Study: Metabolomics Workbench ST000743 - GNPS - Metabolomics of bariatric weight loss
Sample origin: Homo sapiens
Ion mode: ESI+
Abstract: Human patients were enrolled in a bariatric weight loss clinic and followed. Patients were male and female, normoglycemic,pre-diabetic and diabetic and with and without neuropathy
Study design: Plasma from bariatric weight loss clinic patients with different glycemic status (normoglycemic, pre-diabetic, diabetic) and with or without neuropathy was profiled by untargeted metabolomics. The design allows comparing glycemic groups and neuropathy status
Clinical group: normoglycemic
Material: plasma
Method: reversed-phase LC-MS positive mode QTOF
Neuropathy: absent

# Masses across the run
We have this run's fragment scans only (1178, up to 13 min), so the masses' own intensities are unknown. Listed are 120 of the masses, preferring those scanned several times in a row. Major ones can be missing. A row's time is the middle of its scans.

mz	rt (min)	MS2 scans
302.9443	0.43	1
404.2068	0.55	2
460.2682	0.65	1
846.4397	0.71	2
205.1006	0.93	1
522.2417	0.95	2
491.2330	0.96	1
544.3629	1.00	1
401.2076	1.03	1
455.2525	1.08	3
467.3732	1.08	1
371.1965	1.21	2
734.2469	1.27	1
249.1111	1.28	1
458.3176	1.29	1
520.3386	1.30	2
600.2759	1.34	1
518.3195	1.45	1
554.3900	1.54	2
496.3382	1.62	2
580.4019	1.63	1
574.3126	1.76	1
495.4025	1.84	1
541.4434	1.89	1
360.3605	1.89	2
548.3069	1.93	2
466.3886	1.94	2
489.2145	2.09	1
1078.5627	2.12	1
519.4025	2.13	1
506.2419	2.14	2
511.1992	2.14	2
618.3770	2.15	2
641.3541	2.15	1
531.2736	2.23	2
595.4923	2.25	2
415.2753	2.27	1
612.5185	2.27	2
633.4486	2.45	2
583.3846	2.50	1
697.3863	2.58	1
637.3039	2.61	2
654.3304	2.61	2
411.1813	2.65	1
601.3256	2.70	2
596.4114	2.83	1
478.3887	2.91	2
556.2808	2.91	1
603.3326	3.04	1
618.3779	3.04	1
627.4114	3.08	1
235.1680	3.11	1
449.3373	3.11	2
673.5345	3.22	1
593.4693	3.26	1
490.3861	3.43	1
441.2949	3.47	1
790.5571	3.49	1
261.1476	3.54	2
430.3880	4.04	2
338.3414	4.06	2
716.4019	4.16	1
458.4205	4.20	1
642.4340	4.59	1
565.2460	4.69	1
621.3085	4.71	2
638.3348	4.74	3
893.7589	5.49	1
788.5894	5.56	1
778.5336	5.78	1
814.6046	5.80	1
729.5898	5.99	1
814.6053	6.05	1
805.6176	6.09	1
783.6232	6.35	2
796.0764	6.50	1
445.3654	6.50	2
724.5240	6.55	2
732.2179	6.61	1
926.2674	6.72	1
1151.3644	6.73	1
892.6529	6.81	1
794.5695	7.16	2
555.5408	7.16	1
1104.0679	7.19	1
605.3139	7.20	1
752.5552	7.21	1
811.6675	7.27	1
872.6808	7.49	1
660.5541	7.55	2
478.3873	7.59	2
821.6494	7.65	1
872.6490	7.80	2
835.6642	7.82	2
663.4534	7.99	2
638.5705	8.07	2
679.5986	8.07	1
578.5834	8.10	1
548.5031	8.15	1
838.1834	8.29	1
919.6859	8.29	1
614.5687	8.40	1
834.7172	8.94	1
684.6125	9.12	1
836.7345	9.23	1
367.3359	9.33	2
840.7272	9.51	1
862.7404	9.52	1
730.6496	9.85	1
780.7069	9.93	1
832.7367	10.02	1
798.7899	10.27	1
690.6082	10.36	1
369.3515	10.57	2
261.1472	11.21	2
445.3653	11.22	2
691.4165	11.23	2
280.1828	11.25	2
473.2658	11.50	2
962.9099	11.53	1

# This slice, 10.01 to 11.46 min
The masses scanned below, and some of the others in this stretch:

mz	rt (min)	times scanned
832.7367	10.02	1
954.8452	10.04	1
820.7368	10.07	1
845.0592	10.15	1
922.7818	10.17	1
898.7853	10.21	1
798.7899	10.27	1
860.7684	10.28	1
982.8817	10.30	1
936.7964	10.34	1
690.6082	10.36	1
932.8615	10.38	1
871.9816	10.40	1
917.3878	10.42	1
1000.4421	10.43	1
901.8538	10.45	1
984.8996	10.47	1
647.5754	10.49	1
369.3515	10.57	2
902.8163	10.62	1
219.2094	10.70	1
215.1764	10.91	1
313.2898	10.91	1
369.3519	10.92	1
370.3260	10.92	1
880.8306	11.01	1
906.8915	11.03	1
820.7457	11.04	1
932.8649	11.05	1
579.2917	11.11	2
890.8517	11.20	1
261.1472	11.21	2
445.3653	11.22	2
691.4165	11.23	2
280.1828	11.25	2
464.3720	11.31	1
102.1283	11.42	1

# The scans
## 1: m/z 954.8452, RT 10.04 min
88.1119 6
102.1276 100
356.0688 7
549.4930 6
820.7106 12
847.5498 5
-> Ion formula probably C61H112NO6+. Confidence 0.59.

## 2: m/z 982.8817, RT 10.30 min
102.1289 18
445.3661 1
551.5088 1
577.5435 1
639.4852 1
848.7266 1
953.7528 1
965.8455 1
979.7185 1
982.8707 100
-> Ion formula probably C63H116NO6+. A better scan would help confirm this.

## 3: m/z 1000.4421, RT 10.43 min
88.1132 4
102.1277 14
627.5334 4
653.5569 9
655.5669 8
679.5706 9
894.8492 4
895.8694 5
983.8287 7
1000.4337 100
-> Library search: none. Formula: undetermined. Small ions: 102.1277 C6H16N+.

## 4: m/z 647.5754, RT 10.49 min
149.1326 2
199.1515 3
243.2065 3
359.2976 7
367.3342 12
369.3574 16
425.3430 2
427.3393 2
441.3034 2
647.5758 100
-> Ion C45H75O2+, likely [M+H]+ of C45H74O2; structure open.

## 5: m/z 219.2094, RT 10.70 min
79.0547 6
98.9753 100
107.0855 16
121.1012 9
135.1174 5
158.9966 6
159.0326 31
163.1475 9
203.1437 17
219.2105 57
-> Ion formula probably C16H27+. The call may need more than this one scan.

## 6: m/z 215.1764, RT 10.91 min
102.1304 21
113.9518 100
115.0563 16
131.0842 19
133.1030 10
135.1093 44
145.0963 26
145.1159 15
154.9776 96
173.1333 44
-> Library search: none. Formula: undetermined. Small ions: 145.0963 C6H13N2O2+.

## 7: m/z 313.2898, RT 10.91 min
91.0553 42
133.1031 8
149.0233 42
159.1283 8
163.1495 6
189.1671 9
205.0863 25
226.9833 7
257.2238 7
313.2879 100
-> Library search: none. Formula: undetermined.

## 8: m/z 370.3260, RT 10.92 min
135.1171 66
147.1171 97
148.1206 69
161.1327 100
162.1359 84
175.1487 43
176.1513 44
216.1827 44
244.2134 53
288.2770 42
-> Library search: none. Formula: undetermined. Small ions: 161.1327 C12H17+, 147.1171 C11H15+, 135.1171 C10H15+.

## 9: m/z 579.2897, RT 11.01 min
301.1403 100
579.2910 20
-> Ion formula probably C32H44NaO8+. Confidence 0.82.
Peak assignments:
- 579.2910 C32H44NaO8+ precursor
- 301.1403 C16H22NaO4+

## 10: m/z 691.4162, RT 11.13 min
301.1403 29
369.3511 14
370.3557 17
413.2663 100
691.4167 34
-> Ion formula probably C40H60NaO8+. Confidence 0.68.
Peak assignments:
- 691.4167 C40H60NaO8+ precursor
- 413.2663 C24H38NaO4+
- 301.1403 C16H22NaO4+

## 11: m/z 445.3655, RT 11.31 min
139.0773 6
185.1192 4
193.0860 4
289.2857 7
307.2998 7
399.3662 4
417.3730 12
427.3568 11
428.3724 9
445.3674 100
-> Ion formula probably C29H49O3+.

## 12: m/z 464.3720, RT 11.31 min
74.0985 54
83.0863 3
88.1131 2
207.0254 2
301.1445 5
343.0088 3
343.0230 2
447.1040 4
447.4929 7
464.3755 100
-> Ion formula probably C28H50NO4+. A better scan would help confirm this.

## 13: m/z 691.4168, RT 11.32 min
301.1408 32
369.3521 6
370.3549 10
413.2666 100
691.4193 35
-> Ion formula probably C40H60NaO8+. Confidence 0.68.
Peak assignments:
- 691.4193 C40H60NaO8+ precursor
- 369.3521 C27H45+
- 301.1408 C16H22NaO4+

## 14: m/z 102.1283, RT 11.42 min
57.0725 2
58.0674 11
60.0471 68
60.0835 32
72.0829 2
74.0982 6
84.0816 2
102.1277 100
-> Ion formula probably C6H16N+.

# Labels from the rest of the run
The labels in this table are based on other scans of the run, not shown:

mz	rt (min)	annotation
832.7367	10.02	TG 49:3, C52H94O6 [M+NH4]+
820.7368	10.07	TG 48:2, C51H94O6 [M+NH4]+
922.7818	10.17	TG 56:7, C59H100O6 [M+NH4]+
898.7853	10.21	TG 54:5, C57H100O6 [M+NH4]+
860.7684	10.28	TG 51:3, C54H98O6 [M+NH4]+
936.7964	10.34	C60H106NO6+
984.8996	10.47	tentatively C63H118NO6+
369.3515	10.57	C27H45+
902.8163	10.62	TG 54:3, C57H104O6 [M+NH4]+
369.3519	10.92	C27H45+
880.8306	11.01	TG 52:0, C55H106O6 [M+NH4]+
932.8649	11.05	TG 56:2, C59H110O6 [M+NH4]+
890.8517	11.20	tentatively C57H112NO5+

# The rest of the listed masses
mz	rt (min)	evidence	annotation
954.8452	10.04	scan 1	tentatively C61H112NO6+
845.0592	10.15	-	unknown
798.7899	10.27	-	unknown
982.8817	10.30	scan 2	tentatively C63H116NO6+
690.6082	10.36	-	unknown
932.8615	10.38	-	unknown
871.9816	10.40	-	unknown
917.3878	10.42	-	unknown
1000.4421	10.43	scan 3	unknown
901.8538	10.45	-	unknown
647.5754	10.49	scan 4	probably C45H74O2 [M+H]+
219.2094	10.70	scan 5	tentatively C16H27+
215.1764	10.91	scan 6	unknown
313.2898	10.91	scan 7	unknown
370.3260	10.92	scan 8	unknown
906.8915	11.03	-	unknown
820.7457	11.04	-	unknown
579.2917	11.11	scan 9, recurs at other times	tentatively C32H44NaO8+ (perhaps background, or a peak's tail)
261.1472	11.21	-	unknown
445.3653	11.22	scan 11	tentatively C29H49O3+
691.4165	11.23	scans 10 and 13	tentatively C40H60NaO8+
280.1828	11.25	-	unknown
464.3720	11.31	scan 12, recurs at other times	tentatively C28H50NO4+ (perhaps background, or a peak's tail)
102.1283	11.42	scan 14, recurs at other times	tentatively C6H16N+ (perhaps background, or a peak's tail)